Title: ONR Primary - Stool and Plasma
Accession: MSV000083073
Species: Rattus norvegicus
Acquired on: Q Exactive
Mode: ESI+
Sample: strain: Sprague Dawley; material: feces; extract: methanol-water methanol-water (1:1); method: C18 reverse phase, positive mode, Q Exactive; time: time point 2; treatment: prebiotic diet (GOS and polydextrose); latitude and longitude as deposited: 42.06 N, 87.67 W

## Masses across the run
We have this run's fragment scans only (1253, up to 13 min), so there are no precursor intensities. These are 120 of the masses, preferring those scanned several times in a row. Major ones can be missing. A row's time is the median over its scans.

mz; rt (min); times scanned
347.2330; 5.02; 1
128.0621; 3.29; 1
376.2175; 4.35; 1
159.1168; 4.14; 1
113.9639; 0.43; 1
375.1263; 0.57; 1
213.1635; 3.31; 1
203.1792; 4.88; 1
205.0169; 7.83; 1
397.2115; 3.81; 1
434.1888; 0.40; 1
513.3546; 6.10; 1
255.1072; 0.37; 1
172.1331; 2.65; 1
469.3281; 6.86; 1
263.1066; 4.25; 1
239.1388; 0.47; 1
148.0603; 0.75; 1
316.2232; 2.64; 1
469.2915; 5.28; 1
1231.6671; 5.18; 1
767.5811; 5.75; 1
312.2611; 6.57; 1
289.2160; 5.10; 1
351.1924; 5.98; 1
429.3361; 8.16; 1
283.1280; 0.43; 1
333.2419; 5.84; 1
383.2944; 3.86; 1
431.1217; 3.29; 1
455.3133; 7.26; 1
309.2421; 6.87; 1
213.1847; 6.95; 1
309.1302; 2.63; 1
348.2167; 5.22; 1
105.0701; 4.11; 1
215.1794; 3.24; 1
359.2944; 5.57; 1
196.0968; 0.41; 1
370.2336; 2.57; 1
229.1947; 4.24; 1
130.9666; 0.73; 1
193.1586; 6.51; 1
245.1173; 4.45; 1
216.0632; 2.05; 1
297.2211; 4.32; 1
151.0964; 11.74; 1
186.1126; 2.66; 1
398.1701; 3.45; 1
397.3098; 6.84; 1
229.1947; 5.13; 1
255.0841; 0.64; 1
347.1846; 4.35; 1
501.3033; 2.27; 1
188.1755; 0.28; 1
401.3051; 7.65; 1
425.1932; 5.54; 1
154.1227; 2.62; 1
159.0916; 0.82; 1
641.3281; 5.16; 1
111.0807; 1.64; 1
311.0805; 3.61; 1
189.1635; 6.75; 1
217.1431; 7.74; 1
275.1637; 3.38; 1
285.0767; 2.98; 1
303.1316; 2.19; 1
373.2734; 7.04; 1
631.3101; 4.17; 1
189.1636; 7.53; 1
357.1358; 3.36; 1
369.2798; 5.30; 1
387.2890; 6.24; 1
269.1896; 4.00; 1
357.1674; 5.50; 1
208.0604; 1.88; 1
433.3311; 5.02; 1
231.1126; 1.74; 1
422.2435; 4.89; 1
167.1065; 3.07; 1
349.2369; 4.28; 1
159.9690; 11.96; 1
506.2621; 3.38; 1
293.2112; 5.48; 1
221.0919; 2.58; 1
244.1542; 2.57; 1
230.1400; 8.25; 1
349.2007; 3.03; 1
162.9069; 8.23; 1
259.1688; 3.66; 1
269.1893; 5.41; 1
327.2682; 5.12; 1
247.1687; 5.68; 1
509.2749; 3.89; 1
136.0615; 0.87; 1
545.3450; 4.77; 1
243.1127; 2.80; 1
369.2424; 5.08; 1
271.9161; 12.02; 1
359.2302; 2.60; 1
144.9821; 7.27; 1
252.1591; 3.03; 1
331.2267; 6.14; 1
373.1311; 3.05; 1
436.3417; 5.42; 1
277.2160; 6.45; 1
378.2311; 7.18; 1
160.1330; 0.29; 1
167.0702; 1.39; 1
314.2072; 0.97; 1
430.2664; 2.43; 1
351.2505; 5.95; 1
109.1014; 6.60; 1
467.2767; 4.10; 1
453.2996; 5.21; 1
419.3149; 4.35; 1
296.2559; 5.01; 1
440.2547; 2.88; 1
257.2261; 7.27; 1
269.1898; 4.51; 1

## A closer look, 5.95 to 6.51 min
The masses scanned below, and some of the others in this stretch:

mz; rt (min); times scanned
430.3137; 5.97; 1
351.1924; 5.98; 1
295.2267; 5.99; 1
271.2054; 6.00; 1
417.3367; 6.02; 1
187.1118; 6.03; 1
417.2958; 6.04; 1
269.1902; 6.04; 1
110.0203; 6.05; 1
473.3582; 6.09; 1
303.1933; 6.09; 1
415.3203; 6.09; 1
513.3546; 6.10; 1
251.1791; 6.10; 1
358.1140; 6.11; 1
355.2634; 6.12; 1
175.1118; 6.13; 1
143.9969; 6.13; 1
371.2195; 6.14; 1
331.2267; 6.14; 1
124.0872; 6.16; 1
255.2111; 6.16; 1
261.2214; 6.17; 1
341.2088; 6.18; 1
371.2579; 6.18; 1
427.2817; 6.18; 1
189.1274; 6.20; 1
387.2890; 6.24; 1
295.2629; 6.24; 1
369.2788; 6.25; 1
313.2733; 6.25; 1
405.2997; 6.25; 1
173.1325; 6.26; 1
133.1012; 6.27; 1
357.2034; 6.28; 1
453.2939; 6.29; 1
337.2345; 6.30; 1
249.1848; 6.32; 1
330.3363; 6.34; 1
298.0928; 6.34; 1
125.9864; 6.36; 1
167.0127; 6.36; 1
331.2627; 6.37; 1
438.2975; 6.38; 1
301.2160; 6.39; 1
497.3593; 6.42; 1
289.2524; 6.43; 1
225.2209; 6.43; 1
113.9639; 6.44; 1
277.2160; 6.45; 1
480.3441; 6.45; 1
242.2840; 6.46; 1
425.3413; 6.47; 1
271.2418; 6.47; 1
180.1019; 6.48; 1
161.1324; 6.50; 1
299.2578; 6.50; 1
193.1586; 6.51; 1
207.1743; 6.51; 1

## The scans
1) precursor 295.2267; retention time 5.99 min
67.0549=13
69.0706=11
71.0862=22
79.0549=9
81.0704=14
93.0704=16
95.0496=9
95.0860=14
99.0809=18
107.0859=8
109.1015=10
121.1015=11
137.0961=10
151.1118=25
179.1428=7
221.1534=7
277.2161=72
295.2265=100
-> Composition C18H31O3+; not identified further.
Assigned peaks: 67.0549 C5H7+ | 69.0706 C5H9+ | 71.0862 C5H11+ | 79.0549 C6H7+ | 81.0704 C6H9+ | 93.0704 C7H9+ | 95.0496 C6H7O+ | 95.0860 C7H11+ | 99.0809 C6H11O+ | 107.0859 C8H11+ | 109.1015 C8H13+ | 121.1015 C9H13+ | 137.0961 C9H13O+ | 151.1118 C10H15O+ | 179.1428 C12H19O+ | 221.1534 C14H21O2+ (loss of C4H10O) | 277.2161 C18H29O2+ (loss of H2O) | 295.2265 C18H31O3+ precursor

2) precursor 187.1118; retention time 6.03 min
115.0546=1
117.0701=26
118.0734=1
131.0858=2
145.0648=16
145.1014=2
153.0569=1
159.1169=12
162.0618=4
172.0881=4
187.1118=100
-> Composition C13H15O+; not identified further.
Assigned peaks: 115.0546 C9H7+ (loss of C4H8O) | 117.0701 C9H9+ (loss of C4H6O) | 131.0858 C10H11+ (loss of C3H4O) | 145.0648 C10H9O+ (loss of C3H6) | 145.1014 C11H13+ (loss of C2H2O) | 159.1169 C12H15+ (loss of CO) | 172.0881 C12H12O+• | 187.1118 C13H15O+ precursor

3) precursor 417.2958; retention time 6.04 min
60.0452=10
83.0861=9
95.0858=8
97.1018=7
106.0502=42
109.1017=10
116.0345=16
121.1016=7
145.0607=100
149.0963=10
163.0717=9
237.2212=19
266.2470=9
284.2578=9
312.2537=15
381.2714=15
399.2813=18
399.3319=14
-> Ion C21H41N2O6+, likely [M+H]+ of C21H40N2O6; structure open.
Candidates for C21H40N2O6 [M+H]+, with the chance of each: CCCCCCCCCCCCCC(O)CC(=O)NCC(=O)NC(CO)C(=O)O (in silico), p=0.15 | CC(C)CCCCCCCCCCC(O)CC(=O)NCC(=O)NC(CO)C(=O)O (in silico), p=0.06 | none of these, p=0.79
Assigned peaks: 60.0452 C2H6NO+ | 83.0861 C6H11+ | 95.0858 C7H11+ | 97.1018 C7H13+ | 106.0502 C3H8NO3+ | 109.1017 C8H13+ | 116.0345 C4H6NO3+ | 121.1016 C9H13+ | 145.0607 C5H9N2O3+ | 149.0963 C10H13O+ | 163.0717 C5H11N2O4+ | 237.2212 C16H29O+ | 284.2578 C17H34NO2+ | 312.2537 C18H34NO3+

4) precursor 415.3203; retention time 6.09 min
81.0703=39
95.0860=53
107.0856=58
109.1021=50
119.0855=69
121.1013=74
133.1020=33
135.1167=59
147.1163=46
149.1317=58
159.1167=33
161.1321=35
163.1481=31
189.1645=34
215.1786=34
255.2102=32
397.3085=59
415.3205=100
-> Composition C27H43O3+; not identified further.
Assigned peaks: 81.0703 C6H9+ | 95.0860 C7H11+ | 107.0856 C8H11+ | 109.1021 C8H13+ | 119.0855 C9H11+ | 121.1013 C9H13+ | 133.1020 C10H13+ | 135.1167 C10H15+ | 147.1163 C11H15+ | 149.1317 C11H17+ | 159.1167 C12H15+ | 161.1321 C12H17+ | 163.1481 C12H19+ | 189.1645 C14H21+ | 215.1786 C16H23+ | 255.2102 C19H27+ | 415.3205 C27H43O3+ precursor

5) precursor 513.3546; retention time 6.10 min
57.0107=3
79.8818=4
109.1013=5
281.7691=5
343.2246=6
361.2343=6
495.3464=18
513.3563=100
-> Composition C30H50NaO5+; not identified further.
Assigned peaks: 109.1013 C8H13+ | 343.2246 C20H32NaO3+ | 361.2343 C20H34NaO4+ | 495.3464 C30H48NaO4+ (loss of H2O) | 513.3563 C30H50NaO5+ precursor

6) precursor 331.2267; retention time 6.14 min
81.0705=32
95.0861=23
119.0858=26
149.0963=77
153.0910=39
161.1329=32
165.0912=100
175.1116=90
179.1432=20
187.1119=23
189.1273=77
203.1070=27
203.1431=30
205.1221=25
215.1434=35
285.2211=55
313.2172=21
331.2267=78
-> Composition C21H31O3+; not identified further.
Assigned peaks: 81.0705 C6H9+ | 95.0861 C7H11+ | 119.0858 C9H11+ | 149.0963 C10H13O+ | 153.0910 C9H13O2+ | 161.1329 C12H17+ | 165.0912 C10H13O2+ | 175.1116 C12H15O+ | 179.1432 C12H19O+ | 187.1119 C13H15O+ | 189.1273 C13H17O+ | 203.1070 C13H15O2+ | 203.1431 C14H19O+ | 205.1221 C13H17O2+ | 215.1434 C15H19O+ | 285.2211 C20H29O+ (loss of CH2O2) | 313.2172 C21H29O2+ (loss of H2O) | 331.2267 C21H31O3+ precursor

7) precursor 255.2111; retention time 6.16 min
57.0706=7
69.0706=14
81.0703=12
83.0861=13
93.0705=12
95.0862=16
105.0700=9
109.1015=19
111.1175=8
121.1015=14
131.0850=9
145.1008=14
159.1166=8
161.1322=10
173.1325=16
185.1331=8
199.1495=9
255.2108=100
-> Composition C19H27+; not identified further. Possibly formed in the source.
Assigned peaks: 57.0706 C4H9+ | 69.0706 C5H9+ | 81.0703 C6H9+ | 83.0861 C6H11+ | 93.0705 C7H9+ | 95.0862 C7H11+ | 105.0700 C8H9+ | 109.1015 C8H13+ | 111.1175 C8H15+ | 121.1015 C9H13+ | 131.0850 C10H11+ | 145.1008 C11H13+ | 159.1166 C12H15+ (loss of C7H12) | 161.1322 C12H17+ (loss of C7H10) | 173.1325 C13H17+ (loss of C6H10) | 185.1331 C14H17+ (loss of C5H10) | 255.2108 C19H27+ precursor

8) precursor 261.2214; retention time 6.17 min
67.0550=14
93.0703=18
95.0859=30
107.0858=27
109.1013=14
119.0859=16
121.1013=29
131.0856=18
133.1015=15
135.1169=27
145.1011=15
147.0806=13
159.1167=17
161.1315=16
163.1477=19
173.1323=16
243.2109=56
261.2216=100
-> Composition C18H29O+; not identified further.
Assigned peaks: 67.0550 C5H7+ | 93.0703 C7H9+ | 95.0859 C7H11+ | 107.0858 C8H11+ | 109.1013 C8H13+ | 119.0859 C9H11+ | 121.1013 C9H13+ | 131.0856 C10H11+ | 133.1015 C10H13+ | 135.1169 C10H15+ | 145.1011 C11H13+ | 147.0806 C10H11O+ | 159.1167 C12H15+ | 163.1477 C12H19+ (loss of C6H10O) | 173.1323 C13H17+ (loss of C5H12O) | 243.2109 C18H27+ (loss of H2O) | 261.2216 C18H29O+ precursor

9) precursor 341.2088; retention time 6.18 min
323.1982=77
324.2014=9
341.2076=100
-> Ion formula probably C20H30NaO3+.
Candidates for C20H30O3 [M+Na]+, with the chance of each: (Ent-7alpha)-7-Hydroxy-8(14),15-pimaradien-19-oic acid, C=CC1(C)C=C2C(O)CC3C(C)(C(=O)O)CCCC3(C)C2CC1, p=0.19 | abieta-8,11,13-triene-7,15,18-triol, CC(C)(O)c1ccc2c(c1)C(O)CC1C(C)(CO)CCCC21C, p=0.04 | none of these, p=0.77
Assigned peaks: 323.1982 C20H28NaO2+ (loss of H2O) | 341.2076 C20H30NaO3+ precursor

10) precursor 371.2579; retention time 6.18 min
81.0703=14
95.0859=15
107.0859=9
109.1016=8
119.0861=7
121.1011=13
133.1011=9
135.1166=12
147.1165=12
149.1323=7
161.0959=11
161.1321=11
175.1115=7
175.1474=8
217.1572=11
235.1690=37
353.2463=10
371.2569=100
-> [M+H]+ of C24H34O3, probably 3-oxochola-4,6-dien-24-oate, CC(CCC(=O)O)C1CCC2C3C=CC4=CC(=O)CCC4(C)C3CCC12C. Class: Steroids and steroid derivatives.
Candidates for C24H34O3 [M+H]+, with the chance of each: 3-oxochola-4,6-dien-24-oate, CC(CCC(=O)O)C1CCC2C3C=CC4=CC(=O)CCC4(C)C3CCC12C, p=0.85 | none of these, p=0.15
Assigned peaks: 81.0703 C6H9+ | 95.0859 C7H11+ | 107.0859 C8H11+ | 109.1016 C8H13+ | 119.0861 C9H11+ | 121.1011 C9H13+ | 133.1011 C10H13+ | 135.1166 C10H15+ | 147.1165 C11H15+ | 149.1323 C11H17+ | 161.0959 C11H13O+ | 161.1321 C12H17+ | 175.1115 C12H15O+ | 175.1474 C13H19+ | 235.1690 C15H23O2+ | 371.2569 C24H35O3+ precursor

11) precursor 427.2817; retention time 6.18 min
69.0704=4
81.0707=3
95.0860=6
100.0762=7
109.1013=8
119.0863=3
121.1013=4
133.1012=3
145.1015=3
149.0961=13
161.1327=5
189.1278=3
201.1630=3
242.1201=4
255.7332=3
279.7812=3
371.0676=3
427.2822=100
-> Ion C25H40NaO4+, likely [M+Na]+ of C25H40O4; structure open. A better scan would help confirm this.
Assigned peaks: 69.0704 C5H9+ | 81.0707 C6H9+ | 95.0860 C7H11+ | 109.1013 C8H13+ | 119.0863 C9H11+ | 121.1013 C9H13+ | 133.1012 C10H13+ | 145.1015 C11H13+ | 149.0961 C10H13O+ | 161.1327 C12H17+ | 189.1278 C13H17O+ | 201.1630 C15H21+ | 427.2822 C25H40NaO4+ precursor

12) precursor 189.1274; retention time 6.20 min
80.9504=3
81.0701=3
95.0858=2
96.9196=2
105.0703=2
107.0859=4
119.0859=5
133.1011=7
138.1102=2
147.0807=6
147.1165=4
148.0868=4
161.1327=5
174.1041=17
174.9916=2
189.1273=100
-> Composition C13H17O+; not identified further.
Assigned peaks: 81.0701 C6H9+ | 95.0858 C7H11+ (loss of C6H6O) | 105.0703 C8H9+ (loss of C5H8O) | 107.0859 C8H11+ (loss of C5H6O) | 119.0859 C9H11+ (loss of C4H6O) | 133.1011 C10H13+ (loss of C3H4O) | 147.0807 C10H11O+ (loss of C3H6) | 147.1165 C11H15+ (loss of C2H2O) | 161.1327 C12H17+ (loss of CO) | 174.1041 C12H14O+• | 189.1273 C13H17O+ precursor

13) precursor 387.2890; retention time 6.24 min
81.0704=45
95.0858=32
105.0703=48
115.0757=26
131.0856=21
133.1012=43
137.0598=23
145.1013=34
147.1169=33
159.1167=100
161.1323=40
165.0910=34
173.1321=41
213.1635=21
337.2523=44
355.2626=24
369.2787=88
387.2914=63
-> Composition C25H39O3+; not identified further. Class: Steroids and steroid derivatives.
Assigned peaks: 81.0704 C6H9+ | 95.0858 C7H11+ | 105.0703 C8H9+ | 115.0757 C6H11O2+ | 131.0856 C10H11+ | 133.1012 C10H13+ | 137.0598 C8H9O2+ | 145.1013 C11H13+ | 147.1169 C11H15+ | 159.1167 C12H15+ | 161.1323 C12H17+ | 165.0910 C10H13O2+ | 173.1321 C13H17+ | 213.1635 C16H21+ | 337.2523 C24H33O+ | 355.2626 C24H35O2+ (loss of CH4O) | 369.2787 C25H37O2+ (loss of H2O) | 387.2914 C25H39O3+ precursor

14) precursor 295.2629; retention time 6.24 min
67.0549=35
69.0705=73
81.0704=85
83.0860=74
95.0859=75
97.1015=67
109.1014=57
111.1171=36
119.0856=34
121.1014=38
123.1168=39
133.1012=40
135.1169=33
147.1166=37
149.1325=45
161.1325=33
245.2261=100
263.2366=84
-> Tentatively the lipid FA 18:1;O methyl ester (C19H36O3, [M+H-H2O]+).
Assigned peaks: 67.0549 C5H7+ | 69.0705 C5H9+ | 81.0704 C6H9+ | 83.0860 C6H11+ | 95.0859 C7H11+ | 97.1015 C7H13+ | 109.1014 C8H13+ | 111.1171 C8H15+ | 119.0856 C9H11+ | 121.1014 C9H13+ | 123.1168 C9H15+ | 133.1012 C10H13+ | 135.1169 C10H15+ | 147.1166 C11H15+ | 149.1325 C11H17+ | 161.1325 C12H17+ | 245.2261 C18H29+ | 263.2366 C18H31O+ (loss of CH4O)

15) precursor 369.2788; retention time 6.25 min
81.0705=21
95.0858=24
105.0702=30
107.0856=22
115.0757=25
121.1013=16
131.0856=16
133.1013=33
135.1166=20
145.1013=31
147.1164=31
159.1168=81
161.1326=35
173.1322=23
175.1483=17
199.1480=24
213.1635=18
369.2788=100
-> Composition C25H37O2+; not identified further.
Assigned peaks: 81.0705 C6H9+ | 95.0858 C7H11+ | 105.0702 C8H9+ | 107.0856 C8H11+ | 115.0757 C6H11O2+ | 121.1013 C9H13+ | 131.0856 C10H11+ | 133.1013 C10H13+ | 135.1166 C10H15+ | 145.1013 C11H13+ | 147.1164 C11H15+ | 159.1168 C12H15+ | 161.1326 C12H17+ | 173.1322 C13H17+ | 175.1483 C13H19+ | 199.1480 C15H19+ | 213.1635 C16H21+ | 369.2788 C25H37O2+ precursor

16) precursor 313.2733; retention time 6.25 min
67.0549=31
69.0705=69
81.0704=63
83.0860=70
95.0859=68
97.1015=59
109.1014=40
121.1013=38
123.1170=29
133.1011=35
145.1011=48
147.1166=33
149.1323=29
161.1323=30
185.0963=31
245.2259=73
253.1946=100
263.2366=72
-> Appears at about the same time as scan 14, and the two masses fit one molecule, C19H36O3, as [M+H-H2O]+ there and [M+H]+ here. So this ion is probably C19H37O3+.
Assigned peaks: 67.0549 C5H7+ | 69.0705 C5H9+ | 81.0704 C6H9+ | 83.0860 C6H11+ | 95.0859 C7H11+ | 97.1015 C7H13+ | 109.1014 C8H13+ | 121.1013 C9H13+ | 123.1170 C9H15+ | 133.1011 C10H13+ | 145.1011 C11H13+ | 147.1166 C11H15+ | 149.1323 C11H17+ | 161.1323 C12H17+ | 245.2259 C18H29+ | 263.2366 C18H31O+

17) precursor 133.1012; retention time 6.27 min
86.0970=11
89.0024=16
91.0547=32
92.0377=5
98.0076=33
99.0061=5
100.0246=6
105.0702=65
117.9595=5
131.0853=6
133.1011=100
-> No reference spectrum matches. No formula scored well. Precursor loses C2H4 to 105.0702, C3H6 to 91.0547. Low-mass fragments fit 131.0853 C10H11+, 105.0702 C8H9+, 91.0547 C7H7+. Commonly read as 91.0547 (benzyl or tropylium), though other structures fit.

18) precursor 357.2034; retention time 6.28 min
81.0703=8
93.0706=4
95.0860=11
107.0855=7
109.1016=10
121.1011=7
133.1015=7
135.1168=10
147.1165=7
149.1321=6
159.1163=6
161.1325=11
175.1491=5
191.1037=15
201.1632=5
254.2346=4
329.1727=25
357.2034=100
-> Ion formula probably C20H30NaO4+. A better scan would help confirm this.
Assigned peaks: 81.0703 C6H9+ | 93.0706 C7H9+ | 95.0860 C7H11+ | 107.0855 C8H11+ | 109.1016 C8H13+ | 121.1011 C9H13+ | 133.1015 C10H13+ | 135.1168 C10H15+ | 147.1165 C11H15+ | 149.1321 C11H17+ | 159.1163 C12H15+ | 161.1325 C12H17+ | 175.1491 C13H19+ | 191.1037 C10H16NaO2+ | 201.1632 C15H21+ | 329.1727 C18H26NaO4+ (loss of C2H4) | 357.2034 C20H30NaO4+ precursor

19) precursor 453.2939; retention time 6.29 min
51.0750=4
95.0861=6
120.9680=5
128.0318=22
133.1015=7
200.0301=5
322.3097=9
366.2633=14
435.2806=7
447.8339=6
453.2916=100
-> Ion formula probably C22H42N2NaO6+. A better scan would help confirm this.
Assigned peaks: 95.0861 C7H11+ | 128.0318 C3H7NNaO3+ | 133.1015 C10H13+ | 322.3097 C21H40NO+ | 366.2633 C21H36NO4+ | 453.2916 C22H42N2NaO6+ precursor

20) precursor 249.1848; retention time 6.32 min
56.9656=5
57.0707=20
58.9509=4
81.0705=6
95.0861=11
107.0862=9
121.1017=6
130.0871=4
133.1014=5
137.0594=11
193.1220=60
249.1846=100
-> [M+H]+ of C16H24O2, probably 3',5'-Bis(tert-butyl)-4'-hydroxyacetophenone, CC(=O)c1cc(C(C)(C)C)c(O)c(C(C)(C)C)c1.
Candidates for C16H24O2 [M+H]+, with the chance of each: 3',5'-Bis(tert-butyl)-4'-hydroxyacetophenone, CC(=O)c1cc(C(C)(C)C)c(O)c(C(C)(C)C)c1, p=0.73 | 1-(3,5-ditert-butyl-2-hydroxyphenyl)ethanone, CC(=O)c1cc(C(C)(C)C)cc(C(C)(C)C)c1O, p=0.03 | 7-tert-butyl-2,2,8-trimethyl-3,4-dihydrochromen-6-ol, Cc1c2c(cc(O)c1C(C)(C)C)CCC(C)(C)O2, p=0.03 | none of these, p=0.21
Assigned peaks: 57.0707 C4H9+ | 81.0705 C6H9+ | 95.0861 C7H11+ | 107.0862 C8H11+ | 121.1017 C9H13+ | 133.1014 C10H13+ | 137.0594 C8H9O2+ | 193.1220 C12H17O2+ (loss of C4H8) | 249.1846 C16H25O2+ precursor

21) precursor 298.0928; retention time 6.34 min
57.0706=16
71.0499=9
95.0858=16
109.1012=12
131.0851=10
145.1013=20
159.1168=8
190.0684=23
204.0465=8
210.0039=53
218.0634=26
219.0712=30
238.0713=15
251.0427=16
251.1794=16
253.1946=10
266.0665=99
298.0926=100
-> Ion C14H20NO2S2+, likely [M+H]+ of C14H19NO2S2; structure open.
Assigned peaks: 57.0706 C4H9+ | 71.0499 C4H7O+ | 95.0858 C7H11+ | 109.1012 C8H13+ | 131.0851 C10H11+ | 145.1013 C11H13+ | 159.1168 C12H15+ | 190.0684 C11H12NS+ | 210.0039 C9H8NOS2+ (loss of C5H12O) | 218.0634 C12H12NOS+ | 219.0712 C12H13NOS+• | 238.0713 C12H16NS2+ (loss of C2H4O2) | 251.0427 C12H13NOS2+• | 266.0665 C13H16NOS2+ (loss of CH4O) | 298.0926 C14H20NO2S2+ precursor

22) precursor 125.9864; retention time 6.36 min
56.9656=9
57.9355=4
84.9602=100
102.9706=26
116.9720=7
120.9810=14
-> Reads as inorganic or metal-containing ion.

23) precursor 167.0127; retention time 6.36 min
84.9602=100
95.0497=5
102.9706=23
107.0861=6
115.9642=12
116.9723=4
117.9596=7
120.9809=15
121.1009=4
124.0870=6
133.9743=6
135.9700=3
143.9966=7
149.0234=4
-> Reads as inorganic or metal-containing ion.

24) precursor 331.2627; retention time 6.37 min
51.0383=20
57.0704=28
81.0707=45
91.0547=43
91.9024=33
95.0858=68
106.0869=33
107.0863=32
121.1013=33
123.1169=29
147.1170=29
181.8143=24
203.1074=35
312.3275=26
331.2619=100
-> Composition C22H35O2+; not identified further.
Assigned peaks: 57.0704 C4H9+ | 81.0707 C6H9+ | 91.0547 C7H7+ | 95.0858 C7H11+ | 107.0863 C8H11+ | 121.1013 C9H13+ | 123.1169 C9H15+ | 147.1170 C11H15+ | 203.1074 C13H15O2+ | 331.2619 C22H35O2+ precursor

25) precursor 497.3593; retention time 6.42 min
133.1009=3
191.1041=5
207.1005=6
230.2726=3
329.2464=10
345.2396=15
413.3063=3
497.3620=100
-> Ion formula probably C30H50NaO4+.
Assigned peaks: 133.1009 C10H13+ | 191.1041 C10H16NaO2+ | 329.2464 C20H34NaO2+ | 345.2396 C20H34NaO3+ | 413.3063 C27H41O3+ | 497.3620 C30H50NaO4+ precursor

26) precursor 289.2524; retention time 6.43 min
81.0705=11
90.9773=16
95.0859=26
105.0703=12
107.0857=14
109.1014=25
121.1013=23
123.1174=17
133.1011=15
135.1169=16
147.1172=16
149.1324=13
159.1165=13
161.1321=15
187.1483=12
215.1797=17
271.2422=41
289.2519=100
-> Composition C20H33O+; not identified further.
Assigned peaks: 81.0705 C6H9+ | 95.0859 C7H11+ | 105.0703 C8H9+ | 107.0857 C8H11+ | 109.1014 C8H13+ | 121.1013 C9H13+ | 123.1174 C9H15+ | 133.1011 C10H13+ | 135.1169 C10H15+ | 147.1172 C11H15+ | 149.1324 C11H17+ | 159.1165 C12H15+ | 161.1321 C12H17+ | 187.1483 C14H19+ | 215.1797 C16H23+ (loss of C4H10O) | 271.2422 C20H31+ (loss of H2O) | 289.2519 C20H33O+ precursor

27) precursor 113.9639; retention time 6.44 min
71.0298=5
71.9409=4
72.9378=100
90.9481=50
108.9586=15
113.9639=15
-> Likely iron adduct ion: FeC2H4NO+.

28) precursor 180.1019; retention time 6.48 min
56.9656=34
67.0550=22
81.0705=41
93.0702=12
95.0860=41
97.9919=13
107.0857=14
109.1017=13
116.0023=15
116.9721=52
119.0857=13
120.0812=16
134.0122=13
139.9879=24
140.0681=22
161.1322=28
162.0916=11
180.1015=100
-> Composition C10H14NO2+; not identified further. A better scan would help confirm this.
Assigned peaks: 67.0550 C5H7+ | 81.0705 C6H9+ (loss of C4H5NO2) | 93.0702 C7H9+ (loss of C3H5NO2) | 95.0860 C7H11+ (loss of C3H3NO2) | 107.0857 C8H11+ (loss of C2H3NO2) | 109.1017 C8H13+ (loss of C2HNO2) | 119.0857 C9H11+ (loss of CH3NO2) | 120.0812 C8H10N+ (loss of C2H4O2) | 162.0916 C10H12NO+ (loss of H2O) | 180.1015 C10H14NO2+ precursor

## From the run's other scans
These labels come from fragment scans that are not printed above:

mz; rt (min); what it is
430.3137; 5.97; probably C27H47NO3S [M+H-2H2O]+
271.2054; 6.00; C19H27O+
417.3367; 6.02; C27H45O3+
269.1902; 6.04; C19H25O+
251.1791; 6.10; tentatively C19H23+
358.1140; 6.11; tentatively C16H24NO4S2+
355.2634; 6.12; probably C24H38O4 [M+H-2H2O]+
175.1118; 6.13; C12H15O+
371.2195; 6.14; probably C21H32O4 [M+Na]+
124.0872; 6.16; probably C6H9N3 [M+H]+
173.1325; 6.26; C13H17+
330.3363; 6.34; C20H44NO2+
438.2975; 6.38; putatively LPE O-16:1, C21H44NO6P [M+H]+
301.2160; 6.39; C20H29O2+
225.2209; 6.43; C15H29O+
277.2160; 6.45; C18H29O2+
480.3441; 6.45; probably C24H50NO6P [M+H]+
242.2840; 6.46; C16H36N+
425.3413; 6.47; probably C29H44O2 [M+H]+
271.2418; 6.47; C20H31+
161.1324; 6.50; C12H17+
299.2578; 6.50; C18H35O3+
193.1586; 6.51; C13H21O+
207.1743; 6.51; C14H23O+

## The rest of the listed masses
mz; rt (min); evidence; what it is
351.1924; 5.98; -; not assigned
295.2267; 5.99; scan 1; C18H31O3+
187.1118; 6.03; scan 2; C13H15O+
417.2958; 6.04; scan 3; probably C21H40N2O6 [M+H]+
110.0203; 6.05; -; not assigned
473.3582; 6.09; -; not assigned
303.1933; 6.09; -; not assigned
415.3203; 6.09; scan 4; C27H43O3+
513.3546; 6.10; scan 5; C30H50NaO5+
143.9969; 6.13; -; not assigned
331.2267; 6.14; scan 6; C21H31O3+
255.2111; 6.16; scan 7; probably C19H27+
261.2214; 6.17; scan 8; C18H29O+
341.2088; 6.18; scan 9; tentatively C20H30NaO3+
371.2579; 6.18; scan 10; likely 3-oxochola-4,6-dien-24-oate, C24H34O3 [M+H]+
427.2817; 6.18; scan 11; probably C25H40O4 [M+Na]+
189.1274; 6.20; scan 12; C13H17O+
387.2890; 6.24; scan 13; C25H39O3+
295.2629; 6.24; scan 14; tentatively FA 18:1;O methyl ester, C19H36O3 [M+H-H2O]+
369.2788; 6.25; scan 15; C25H37O2+
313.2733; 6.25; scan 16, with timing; probably [M+H]+ of the molecule that gives 295.2629 (tentatively FA 18:1;O methyl ester)
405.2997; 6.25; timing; probably [M+H]+ of the molecule that gives 427.2817 (C25H40O4)
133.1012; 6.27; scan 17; not assigned
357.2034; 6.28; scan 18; tentatively C20H30NaO4+
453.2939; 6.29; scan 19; tentatively C22H42N2NaO6+
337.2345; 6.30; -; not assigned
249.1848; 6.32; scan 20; likely 3',5'-Bis(tert-butyl)-4'-hydroxyacetophenone, C16H24O2 [M+H]+, usually a lab contaminant
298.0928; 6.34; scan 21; probably C14H19NO2S2 [M+H]+
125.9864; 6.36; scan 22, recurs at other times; probably an inorganic or metal-containing ion (perhaps background, or a peak's tail)
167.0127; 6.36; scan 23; probably an inorganic or metal-containing ion
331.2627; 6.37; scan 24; C22H35O2+
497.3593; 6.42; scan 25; tentatively C30H50NaO4+
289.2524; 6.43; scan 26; C20H33O+
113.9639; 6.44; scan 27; probably an iron adduct ion
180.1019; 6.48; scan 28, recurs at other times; probably C10H14NO2+ (perhaps background, or a peak's tail)

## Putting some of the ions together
- At 6.18 min, 2 masses probably come from one molecule, C25H40O4: 427.2817 [M+Na]+ and 405.2997 [M+H]+.
- At 6.24 min, 2 masses probably come from one molecule, tentatively FA 18:1;O methyl ester (C19H36O3): 295.2629 [M+H-H2O]+ and 313.2733 [M+H]+.